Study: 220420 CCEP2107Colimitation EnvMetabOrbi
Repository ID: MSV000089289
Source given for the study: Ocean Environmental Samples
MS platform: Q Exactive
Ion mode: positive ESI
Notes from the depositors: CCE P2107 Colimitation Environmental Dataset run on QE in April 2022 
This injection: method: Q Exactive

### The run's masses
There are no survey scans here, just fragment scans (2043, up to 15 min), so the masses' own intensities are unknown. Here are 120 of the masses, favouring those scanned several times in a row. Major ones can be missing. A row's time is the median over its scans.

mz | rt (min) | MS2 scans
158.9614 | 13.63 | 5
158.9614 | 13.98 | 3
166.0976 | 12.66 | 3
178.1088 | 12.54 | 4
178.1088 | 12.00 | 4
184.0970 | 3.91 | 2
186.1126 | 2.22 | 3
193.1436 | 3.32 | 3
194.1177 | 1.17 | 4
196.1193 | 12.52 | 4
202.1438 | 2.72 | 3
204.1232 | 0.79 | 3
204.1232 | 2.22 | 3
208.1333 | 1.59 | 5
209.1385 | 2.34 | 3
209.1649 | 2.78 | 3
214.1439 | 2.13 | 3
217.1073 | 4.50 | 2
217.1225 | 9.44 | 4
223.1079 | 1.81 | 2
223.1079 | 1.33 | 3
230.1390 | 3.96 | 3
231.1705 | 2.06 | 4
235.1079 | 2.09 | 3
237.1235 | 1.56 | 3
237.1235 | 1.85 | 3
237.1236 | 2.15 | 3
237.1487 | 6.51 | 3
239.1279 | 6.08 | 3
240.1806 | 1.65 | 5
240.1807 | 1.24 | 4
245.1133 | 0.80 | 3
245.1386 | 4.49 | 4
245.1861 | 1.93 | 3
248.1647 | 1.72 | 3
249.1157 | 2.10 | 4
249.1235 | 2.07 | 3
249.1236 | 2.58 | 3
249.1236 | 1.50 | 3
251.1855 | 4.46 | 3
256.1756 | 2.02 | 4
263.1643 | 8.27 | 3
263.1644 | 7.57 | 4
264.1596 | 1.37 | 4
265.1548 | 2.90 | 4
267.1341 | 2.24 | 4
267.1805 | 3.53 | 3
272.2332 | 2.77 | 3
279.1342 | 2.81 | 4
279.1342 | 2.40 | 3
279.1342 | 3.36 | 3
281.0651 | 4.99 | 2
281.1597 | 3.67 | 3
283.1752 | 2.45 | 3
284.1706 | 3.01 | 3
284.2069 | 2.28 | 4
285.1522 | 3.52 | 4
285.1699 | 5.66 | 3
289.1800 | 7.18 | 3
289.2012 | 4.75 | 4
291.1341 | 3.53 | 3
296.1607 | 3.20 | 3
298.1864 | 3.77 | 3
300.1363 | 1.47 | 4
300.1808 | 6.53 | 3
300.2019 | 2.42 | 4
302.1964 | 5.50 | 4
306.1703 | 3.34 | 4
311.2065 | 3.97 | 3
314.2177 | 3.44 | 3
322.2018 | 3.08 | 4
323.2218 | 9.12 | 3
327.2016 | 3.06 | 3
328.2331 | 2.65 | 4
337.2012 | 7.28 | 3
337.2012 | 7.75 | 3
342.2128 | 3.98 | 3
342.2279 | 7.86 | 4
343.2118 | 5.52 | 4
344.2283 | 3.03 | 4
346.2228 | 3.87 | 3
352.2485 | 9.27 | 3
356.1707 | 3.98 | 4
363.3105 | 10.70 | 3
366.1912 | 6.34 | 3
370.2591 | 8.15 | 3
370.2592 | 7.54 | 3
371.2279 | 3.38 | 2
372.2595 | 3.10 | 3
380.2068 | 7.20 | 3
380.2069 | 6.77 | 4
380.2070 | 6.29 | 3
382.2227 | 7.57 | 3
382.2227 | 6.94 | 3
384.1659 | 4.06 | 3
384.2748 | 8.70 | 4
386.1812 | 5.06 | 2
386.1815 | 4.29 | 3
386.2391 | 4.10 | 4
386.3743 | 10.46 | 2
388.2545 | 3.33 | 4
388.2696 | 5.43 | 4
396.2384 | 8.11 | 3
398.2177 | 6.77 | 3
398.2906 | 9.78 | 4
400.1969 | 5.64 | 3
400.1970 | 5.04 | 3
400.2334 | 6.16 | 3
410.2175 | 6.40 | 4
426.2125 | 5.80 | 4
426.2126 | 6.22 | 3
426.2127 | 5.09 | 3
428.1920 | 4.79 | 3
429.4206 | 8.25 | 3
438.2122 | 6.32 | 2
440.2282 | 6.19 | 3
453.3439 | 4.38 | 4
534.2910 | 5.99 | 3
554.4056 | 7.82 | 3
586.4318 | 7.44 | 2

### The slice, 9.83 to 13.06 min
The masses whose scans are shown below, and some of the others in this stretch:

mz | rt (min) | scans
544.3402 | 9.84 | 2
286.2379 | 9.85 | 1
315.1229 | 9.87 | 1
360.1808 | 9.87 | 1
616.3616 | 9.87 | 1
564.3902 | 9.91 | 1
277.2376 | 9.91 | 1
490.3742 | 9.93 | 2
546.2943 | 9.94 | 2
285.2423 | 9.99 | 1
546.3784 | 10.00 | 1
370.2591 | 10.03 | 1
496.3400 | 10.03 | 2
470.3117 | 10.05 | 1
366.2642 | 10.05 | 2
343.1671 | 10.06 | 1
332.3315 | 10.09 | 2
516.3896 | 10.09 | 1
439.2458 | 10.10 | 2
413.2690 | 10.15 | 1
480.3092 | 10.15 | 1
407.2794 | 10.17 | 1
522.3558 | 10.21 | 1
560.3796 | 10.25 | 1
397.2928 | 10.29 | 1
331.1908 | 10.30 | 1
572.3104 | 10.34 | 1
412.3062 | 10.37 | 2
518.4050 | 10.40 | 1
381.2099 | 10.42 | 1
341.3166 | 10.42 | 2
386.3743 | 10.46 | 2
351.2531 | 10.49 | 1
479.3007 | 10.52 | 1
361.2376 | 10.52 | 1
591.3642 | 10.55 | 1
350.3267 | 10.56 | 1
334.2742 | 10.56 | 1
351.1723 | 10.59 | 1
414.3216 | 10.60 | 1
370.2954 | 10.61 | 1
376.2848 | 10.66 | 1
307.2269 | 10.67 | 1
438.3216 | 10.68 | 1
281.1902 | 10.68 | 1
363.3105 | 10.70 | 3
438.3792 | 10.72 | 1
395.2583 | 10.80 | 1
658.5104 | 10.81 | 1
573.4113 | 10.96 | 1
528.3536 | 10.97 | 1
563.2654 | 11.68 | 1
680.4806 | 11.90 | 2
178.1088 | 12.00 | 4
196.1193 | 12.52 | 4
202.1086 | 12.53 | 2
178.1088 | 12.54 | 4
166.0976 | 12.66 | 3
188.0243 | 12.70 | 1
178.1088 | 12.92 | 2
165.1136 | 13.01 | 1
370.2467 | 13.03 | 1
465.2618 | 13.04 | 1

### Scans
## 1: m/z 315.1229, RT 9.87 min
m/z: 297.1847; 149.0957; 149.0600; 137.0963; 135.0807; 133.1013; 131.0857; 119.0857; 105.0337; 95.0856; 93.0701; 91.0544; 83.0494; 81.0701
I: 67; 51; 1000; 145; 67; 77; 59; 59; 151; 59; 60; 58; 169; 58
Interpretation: [M+H]+ of C18H18O5, probably Diethylene glycol dibenzoate, O=C(OCCOCCOC(=O)c1ccccc1)c1ccccc1.
Fragment ions:
  149.0957 C10H13O+
  149.0600 C9H9O2+ (piece *CCOC(=O)c1ccccc1)
  137.0963 C9H13O+
  135.0807 C9H11O+
  131.0857 C10H11+
  119.0857 C9H11+
  105.0337 C7H5O+ benzoyl
  95.0856 C7H11+
  93.0701 C7H9+
  91.0544 C7H7+
  83.0494 C5H7O+
  81.0701 C6H9+
Candidates for C18H18O5 [M+H]+, with the chance of each:
  Diethylene glycol dibenzoate, O=C(OCCOCCOC(=O)c1ccccc1)c1ccccc1: 0.75
  something else: 0.25

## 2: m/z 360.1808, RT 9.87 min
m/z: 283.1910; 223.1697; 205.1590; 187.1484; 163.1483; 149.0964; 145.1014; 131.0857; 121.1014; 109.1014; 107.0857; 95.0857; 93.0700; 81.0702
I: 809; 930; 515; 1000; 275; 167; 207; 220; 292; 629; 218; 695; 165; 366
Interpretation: Composition C20H26NO5+; not identified further.
Fragment ions:
  223.1697 C14H23O2+
  205.1590 C14H21O+
  187.1484 C14H19+
  163.1483 C12H19+
  149.0964 C10H13O+
  145.1014 C11H13+
  131.0857 C10H11+
  109.1014 C8H13+
  107.0857 C8H11+
  95.0857 C7H11+
  93.0700 C7H9+
  81.0702 C6H9+

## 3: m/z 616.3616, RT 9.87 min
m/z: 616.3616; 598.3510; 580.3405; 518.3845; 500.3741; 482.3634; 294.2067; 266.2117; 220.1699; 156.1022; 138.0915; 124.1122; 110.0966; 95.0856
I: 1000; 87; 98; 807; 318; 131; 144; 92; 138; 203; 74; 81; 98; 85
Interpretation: Precursor loses H2O to 598.3510, 2 H2O to 580.3405, H3PO4 to 518.3845. By mass alone: 156.1022 C8H14NO2+, 138.0915 C8H12NO+, 124.1122 C8H14N+, 110.0966 C7H12N+, 95.0856 C7H11+. Ranked ion formulas (unconfirmed): C33H55KNO7+ 0.22. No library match.

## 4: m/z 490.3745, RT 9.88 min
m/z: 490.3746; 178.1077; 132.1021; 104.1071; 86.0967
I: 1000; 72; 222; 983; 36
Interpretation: [M+H]+ of C26H51NO7; probably LDGCC 16:0, CCCCCCCCCCCCCCCC(=O)OCC(O)COC(OCC[N+](C)(C)C)C(=O)[O-] or a near isomer.
Fragment ions:
  490.3746 C26H52NO7+ precursor
  178.1077 C7H16NO4+
  132.1021 C6H14NO2+
  104.1071 C5H14NO+

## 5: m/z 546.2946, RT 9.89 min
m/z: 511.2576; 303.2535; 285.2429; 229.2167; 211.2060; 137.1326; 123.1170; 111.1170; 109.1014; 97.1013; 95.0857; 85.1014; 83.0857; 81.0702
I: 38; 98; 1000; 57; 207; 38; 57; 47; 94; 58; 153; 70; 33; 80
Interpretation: Tentatively the lipid SQMG 14:0 (C23H44O11S, [M+NH4]+).
Fragment ions:
  303.2535 C17H35O4+
  285.2429 C17H33O3+
  229.2167 C14H29O2+
  211.2060 C14H27O+
  123.1170 C9H15+
  111.1170 C8H15+
  109.1014 C8H13+
  97.1013 C7H13+
  95.0857 C7H11+
  85.1014 C6H13+
  81.0702 C6H9+

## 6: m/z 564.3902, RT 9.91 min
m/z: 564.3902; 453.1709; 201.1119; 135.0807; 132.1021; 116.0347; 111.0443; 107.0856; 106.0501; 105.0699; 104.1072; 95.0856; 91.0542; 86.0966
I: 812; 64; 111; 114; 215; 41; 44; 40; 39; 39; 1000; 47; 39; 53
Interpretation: Tentative composition C32H54NO7+. Another ion of the same compound would help confirm this.
Fragment ions:
  564.3902 C32H54NO7+ precursor
  201.1119 C10H17O4+
  135.0807 C9H11O+
  132.1021 C6H14NO2+
  116.0347 C4H6NO3+
  111.0443 C6H7O2+
  107.0856 C8H11+
  104.1072 C5H14NO+
  95.0856 C7H11+
  86.0966 C5H12N+

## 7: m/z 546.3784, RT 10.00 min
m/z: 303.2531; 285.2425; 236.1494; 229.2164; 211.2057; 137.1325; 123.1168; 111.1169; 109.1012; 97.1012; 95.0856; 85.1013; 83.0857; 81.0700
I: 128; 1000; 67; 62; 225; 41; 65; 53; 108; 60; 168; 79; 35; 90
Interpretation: Tentative composition C32H52NO6+. This scan alone may not settle the call.
Fragment ions:
  303.2531 C17H35O4+
  285.2425 C17H33O3+
  236.1494 C10H22NO5+
  229.2164 C14H29O2+
  211.2057 C14H27O+
  137.1325 C10H17+
  123.1168 C9H15+
  111.1169 C8H15+
  109.1012 C8H13+
  97.1012 C7H13+
  95.0856 C7H11+
  85.1013 C6H13+
  81.0700 C6H9+

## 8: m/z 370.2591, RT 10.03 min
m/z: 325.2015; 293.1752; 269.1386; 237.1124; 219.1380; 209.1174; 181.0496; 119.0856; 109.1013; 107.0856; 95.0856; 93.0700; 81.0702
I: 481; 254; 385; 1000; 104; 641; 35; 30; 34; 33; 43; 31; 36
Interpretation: Tentative composition C20H36NO5+.
Fragment ions:
  325.2015 C18H29O5+
  293.1752 C17H25O4+
  269.1386 C14H21O5+
  209.1174 C12H17O3+
  95.0856 C7H11+

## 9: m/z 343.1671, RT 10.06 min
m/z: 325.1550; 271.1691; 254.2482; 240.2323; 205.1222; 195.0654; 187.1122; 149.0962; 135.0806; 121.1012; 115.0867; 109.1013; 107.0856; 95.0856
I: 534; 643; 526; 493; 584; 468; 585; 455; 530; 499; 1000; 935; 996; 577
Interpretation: Tentative composition C18H28ClO4+. Another ion of the same compound would help confirm this.
Fragment ions:
  271.1691 C18H23O2+
  205.1222 C13H17O2+
  195.0654 C10H11O4+
  187.1122 C13H15O+
  149.0962 C10H13O+
  135.0806 C9H11O+
  109.1013 C8H13+
  107.0856 C8H11+
  95.0856 C7H11+

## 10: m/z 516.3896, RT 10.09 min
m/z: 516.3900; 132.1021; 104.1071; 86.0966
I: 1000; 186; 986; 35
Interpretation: [M+H]+ of C28H53NO7; a weak lead is LDGCC 18:1, CCCCCCCCC=CCCCCCCCC(=O)OCC(O)COC(OCC[N+](C)(C)C)C(=O)[O-] or something close to it.
Fragment ions:
  516.3900 C28H54NO7+ precursor
  132.1021 C6H14NO2+
  104.1071 C5H14NO+

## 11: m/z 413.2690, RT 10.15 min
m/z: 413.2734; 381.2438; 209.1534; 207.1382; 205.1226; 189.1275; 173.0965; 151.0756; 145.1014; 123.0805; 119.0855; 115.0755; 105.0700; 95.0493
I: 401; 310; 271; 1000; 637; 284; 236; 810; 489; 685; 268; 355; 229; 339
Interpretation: Composition C26H37O4+; not identified further.
Fragment ions:
  413.2734 C26H37O4+ precursor
  381.2438 C25H33O3+
  209.1534 C13H21O2+
  207.1382 C13H19O2+
  205.1226 C13H17O2+
  189.1275 C13H17O+
  173.0965 C12H13O+
  151.0756 C9H11O2+
  145.1014 C11H13+
  123.0805 C8H11O+
  119.0855 C9H11+
  115.0755 C6H11O2+
  105.0700 C8H9+
  95.0493 C6H7O+

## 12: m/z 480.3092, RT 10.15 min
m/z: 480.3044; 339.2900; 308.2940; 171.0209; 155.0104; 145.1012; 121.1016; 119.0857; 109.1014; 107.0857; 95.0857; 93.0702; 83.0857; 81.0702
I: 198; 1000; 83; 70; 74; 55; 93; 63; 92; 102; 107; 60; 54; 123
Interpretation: Lipid: LPE 18:1 (C23H46NO7P, [M+H]+). The chain is known only by its carbons and double bonds.
Fragment ions:
  480.3044 C23H47NO7P+ precursor
  339.2900 C21H39O3+
  171.0209 C7H8O3P+
  155.0104 C3H8O5P+
  145.1012 C11H13+
  119.0857 C9H11+
  109.1014 C8H13+
  107.0857 C8H11+
  95.0857 C7H11+
  93.0702 C7H9+
  83.0857 C6H11+
  81.0702 C6H9+

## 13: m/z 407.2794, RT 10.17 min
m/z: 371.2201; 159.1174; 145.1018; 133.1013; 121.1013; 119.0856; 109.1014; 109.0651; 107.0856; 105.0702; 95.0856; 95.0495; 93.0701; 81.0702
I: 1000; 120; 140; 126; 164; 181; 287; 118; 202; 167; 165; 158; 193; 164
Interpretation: Likely formula C24H38O5 ([M+H]+, ion C24H39O5+).
Fragment ions:
  159.1174 C12H15+
  145.1018 C11H13+
  119.0856 C9H11+
  109.1014 C8H13+
  109.0651 C7H9O+
  107.0856 C8H11+
  105.0702 C8H9+
  95.0856 C7H11+
  95.0495 C6H7O+
  93.0701 C7H9+
  81.0702 C6H9+

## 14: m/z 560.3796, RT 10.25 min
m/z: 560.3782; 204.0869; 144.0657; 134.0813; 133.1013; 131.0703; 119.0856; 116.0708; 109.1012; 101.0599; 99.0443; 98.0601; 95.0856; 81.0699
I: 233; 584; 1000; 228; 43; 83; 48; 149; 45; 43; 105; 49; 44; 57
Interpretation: Tentative composition C29H54NO9+. Another ion of the same compound would help confirm this.
Fragment ions:
  560.3782 C29H54NO9+ precursor
  204.0869 C8H14NO5+
  144.0657 C6H10NO3+
  134.0813 C5H12NO3+
  131.0703 C6H11O3+
  119.0856 C9H11+
  116.0708 C5H10NO2+
  109.1012 C8H13+
  101.0599 C5H9O2+
  99.0443 C5H7O2+
  98.0601 C5H8NO+
  95.0856 C7H11+
  81.0699 C6H9+

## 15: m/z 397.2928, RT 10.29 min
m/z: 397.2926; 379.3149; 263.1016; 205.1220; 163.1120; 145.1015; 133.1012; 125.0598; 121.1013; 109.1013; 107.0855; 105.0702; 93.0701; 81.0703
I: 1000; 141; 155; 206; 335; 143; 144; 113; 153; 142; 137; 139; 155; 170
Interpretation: By mass alone: 163.1120 C11H15O+, 145.1015 C11H13+, 125.0598 C7H9O2+, 109.1013 C8H13+, 107.0855 C8H11+, 105.0702 C8H9+, 93.0701 C7H9+, 81.0703 C6H9+. No confident formula. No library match.

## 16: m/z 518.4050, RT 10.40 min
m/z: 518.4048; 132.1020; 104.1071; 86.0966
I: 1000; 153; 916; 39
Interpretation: [M+H]+ of C28H55NO7; a weak lead is LDGCC 18:0, CCCCCCCCCCCCCCCCCC(=O)OCC(O)COC(OCC[N+](C)(C)C)C(=O)[O-] or something close to it.
Fragment ions:
  518.4048 C28H56NO7+ precursor
  132.1020 C6H14NO2+
  104.1071 C5H14NO+
  86.0966 C5H12N+

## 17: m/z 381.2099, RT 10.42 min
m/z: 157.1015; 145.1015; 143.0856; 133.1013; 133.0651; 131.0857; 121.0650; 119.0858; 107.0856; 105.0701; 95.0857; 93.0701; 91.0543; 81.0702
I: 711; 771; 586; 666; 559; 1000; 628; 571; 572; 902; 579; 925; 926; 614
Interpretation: Formula only (level 4): ion C21H33O4S+; adduct uncertain.
Fragment ions:
  157.1015 C12H13+
  145.1015 C11H13+
  143.0856 C11H11+
  133.0651 C9H9O+
  131.0857 C10H11+
  121.0650 C8H9O+
  119.0858 C9H11+
  107.0856 C8H11+
  105.0701 C8H9+
  95.0857 C7H11+
  93.0701 C7H9+
  91.0543 C7H7+
  81.0702 C6H9+

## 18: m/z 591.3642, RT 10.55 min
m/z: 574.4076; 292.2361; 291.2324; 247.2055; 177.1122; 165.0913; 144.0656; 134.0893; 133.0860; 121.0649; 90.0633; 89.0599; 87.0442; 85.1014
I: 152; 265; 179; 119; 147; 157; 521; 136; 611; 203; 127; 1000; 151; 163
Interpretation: Tentative composition C32H51N2O8+.
Fragment ions:
  291.2324 C19H31O2+
  247.2055 C17H27O+
  165.0913 C10H13O2+
  144.0656 C6H10NO3+
  121.0649 C8H9O+
  87.0442 C4H7O2+
  85.1014 C6H13+

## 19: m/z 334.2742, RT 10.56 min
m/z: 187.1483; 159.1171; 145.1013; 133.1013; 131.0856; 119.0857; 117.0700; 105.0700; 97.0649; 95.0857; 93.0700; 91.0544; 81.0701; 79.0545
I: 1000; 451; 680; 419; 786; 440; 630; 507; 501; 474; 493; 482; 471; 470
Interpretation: Likely formula C21H32O2 ([M+NH4]+, ion C21H36NO2+).
Fragment ions:
  187.1483 C14H19+
  159.1171 C12H15+
  145.1013 C11H13+
  131.0856 C10H11+
  119.0857 C9H11+
  117.0700 C9H9+
  105.0700 C8H9+
  97.0649 C6H9O+
  95.0857 C7H11+
  93.0700 C7H9+
  91.0544 C7H7+
  81.0701 C6H9+
  79.0545 C6H7+

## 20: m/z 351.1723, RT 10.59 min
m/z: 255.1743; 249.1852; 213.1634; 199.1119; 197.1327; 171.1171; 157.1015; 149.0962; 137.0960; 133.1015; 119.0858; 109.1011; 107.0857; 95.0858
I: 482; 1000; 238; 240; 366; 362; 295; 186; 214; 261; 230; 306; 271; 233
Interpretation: By mass alone: 171.1171 C13H15+, 157.1015 C12H13+, 149.0962 C10H13O+, 137.0960 C9H13O+, 119.0858 C9H11+, 109.1011 C8H13+, 107.0857 C8H11+, 95.0858 C7H11+. Ranked ion formulas (unconfirmed): C19H28O4P+ 0.30. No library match.

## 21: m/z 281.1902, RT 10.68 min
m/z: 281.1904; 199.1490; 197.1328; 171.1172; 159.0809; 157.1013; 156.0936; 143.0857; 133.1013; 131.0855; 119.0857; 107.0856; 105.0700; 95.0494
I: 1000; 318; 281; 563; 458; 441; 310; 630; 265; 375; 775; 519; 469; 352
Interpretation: Composition C20H25O+; not identified further.
Fragment ions:
  281.1904 C20H25O+ precursor
  199.1490 C15H19+
  197.1328 C15H17+
  171.1172 C13H15+
  159.0809 C11H11O+
  157.1013 C12H13+
  156.0936 C12H12+•
  143.0857 C11H11+
  131.0855 C10H11+
  119.0857 C9H11+
  107.0856 C8H11+
  105.0700 C8H9+
  95.0494 C6H7O+

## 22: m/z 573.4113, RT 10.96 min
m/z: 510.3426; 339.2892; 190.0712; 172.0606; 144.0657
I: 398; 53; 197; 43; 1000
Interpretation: Ranked ion formulas (unconfirmed): C30H57N2O8+ 0.70. Assuming C30H57N2O8+: fragment formulas: 510.3426 C28H48NO7+, 339.2892 C21H39O3+, 190.0712 C7H12NO5+, 172.0606 C7H10NO4+, 144.0657 C6H10NO3+. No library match.

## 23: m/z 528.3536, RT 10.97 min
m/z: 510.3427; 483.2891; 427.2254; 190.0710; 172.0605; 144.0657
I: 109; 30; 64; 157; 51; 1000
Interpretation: Tentative composition C28H50NO8+.
Fragment ions:
  510.3427 C28H48NO7+
  190.0710 C7H12NO5+
  172.0605 C7H10NO4+
  144.0657 C6H10NO3+

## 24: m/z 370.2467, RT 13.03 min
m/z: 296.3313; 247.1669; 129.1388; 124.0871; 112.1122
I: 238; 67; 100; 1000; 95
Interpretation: By mass alone: 129.1388 C7H17N2+, 124.0871 C6H10N3+, 112.1122 C7H14N+. No confident formula. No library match.

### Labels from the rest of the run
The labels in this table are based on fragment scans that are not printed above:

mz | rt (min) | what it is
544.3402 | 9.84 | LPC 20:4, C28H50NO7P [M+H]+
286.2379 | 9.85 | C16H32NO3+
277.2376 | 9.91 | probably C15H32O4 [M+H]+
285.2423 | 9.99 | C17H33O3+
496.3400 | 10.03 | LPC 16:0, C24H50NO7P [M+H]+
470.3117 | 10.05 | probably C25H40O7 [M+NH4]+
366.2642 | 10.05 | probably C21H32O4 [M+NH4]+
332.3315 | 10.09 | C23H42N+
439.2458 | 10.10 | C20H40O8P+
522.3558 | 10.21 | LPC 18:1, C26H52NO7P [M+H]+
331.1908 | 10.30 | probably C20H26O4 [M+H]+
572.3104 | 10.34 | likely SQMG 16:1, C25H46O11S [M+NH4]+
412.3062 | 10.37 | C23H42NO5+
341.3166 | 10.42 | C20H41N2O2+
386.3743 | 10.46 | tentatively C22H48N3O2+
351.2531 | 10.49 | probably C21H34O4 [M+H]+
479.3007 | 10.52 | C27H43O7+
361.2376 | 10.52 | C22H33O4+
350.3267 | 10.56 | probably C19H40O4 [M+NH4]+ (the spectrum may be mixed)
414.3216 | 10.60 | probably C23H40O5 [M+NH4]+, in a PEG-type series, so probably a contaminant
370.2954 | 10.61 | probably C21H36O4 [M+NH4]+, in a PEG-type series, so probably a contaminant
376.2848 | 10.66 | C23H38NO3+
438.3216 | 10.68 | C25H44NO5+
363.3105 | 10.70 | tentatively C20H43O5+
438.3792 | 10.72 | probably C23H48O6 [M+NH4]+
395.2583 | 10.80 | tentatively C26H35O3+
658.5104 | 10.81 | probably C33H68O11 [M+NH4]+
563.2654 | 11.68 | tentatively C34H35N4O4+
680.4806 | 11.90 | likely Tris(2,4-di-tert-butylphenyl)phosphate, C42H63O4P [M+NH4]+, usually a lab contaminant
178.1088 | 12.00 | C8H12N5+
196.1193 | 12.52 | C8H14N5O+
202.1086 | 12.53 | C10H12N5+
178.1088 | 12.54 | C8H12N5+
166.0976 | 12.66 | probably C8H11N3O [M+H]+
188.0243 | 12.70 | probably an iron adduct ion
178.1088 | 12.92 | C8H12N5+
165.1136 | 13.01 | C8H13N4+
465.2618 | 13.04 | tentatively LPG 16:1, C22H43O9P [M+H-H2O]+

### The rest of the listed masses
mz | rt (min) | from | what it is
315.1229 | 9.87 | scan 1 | likely Diethylene glycol dibenzoate, C18H18O5 [M+H]+, usually a lab contaminant
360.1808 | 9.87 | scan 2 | C20H26NO5+
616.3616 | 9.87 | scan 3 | unlabelled
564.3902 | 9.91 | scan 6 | tentatively C32H54NO7+
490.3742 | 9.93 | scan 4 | likely LDGCC 16:0 or an isomer, C26H51NO7 [M+H]+
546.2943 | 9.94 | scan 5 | tentatively SQMG 14:0, C23H44O11S [M+NH4]+
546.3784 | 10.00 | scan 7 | tentatively C32H52NO6+
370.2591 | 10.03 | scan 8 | tentatively C20H36NO5+
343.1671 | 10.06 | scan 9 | tentatively C18H28ClO4+
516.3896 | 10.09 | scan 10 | tentatively LDGCC 18:1 or an isomer, C28H53NO7 [M+H]+
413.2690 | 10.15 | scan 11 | C26H37O4+
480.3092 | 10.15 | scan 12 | LPE 18:1, C23H46NO7P [M+H]+
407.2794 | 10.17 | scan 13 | probably C24H38O5 [M+H]+
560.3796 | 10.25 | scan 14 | tentatively C29H54NO9+
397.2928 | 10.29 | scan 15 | unlabelled
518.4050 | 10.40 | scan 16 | tentatively LDGCC 18:0 or an isomer, C28H55NO7 [M+H]+
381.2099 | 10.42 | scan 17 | C21H33O4S+
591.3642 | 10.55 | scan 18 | tentatively C32H51N2O8+
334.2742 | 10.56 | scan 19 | probably C21H32O2 [M+NH4]+
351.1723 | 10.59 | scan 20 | unlabelled
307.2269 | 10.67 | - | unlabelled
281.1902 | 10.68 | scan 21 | C20H25O+
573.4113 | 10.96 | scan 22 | unlabelled
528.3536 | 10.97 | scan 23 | tentatively C28H50NO8+
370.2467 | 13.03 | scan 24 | unlabelled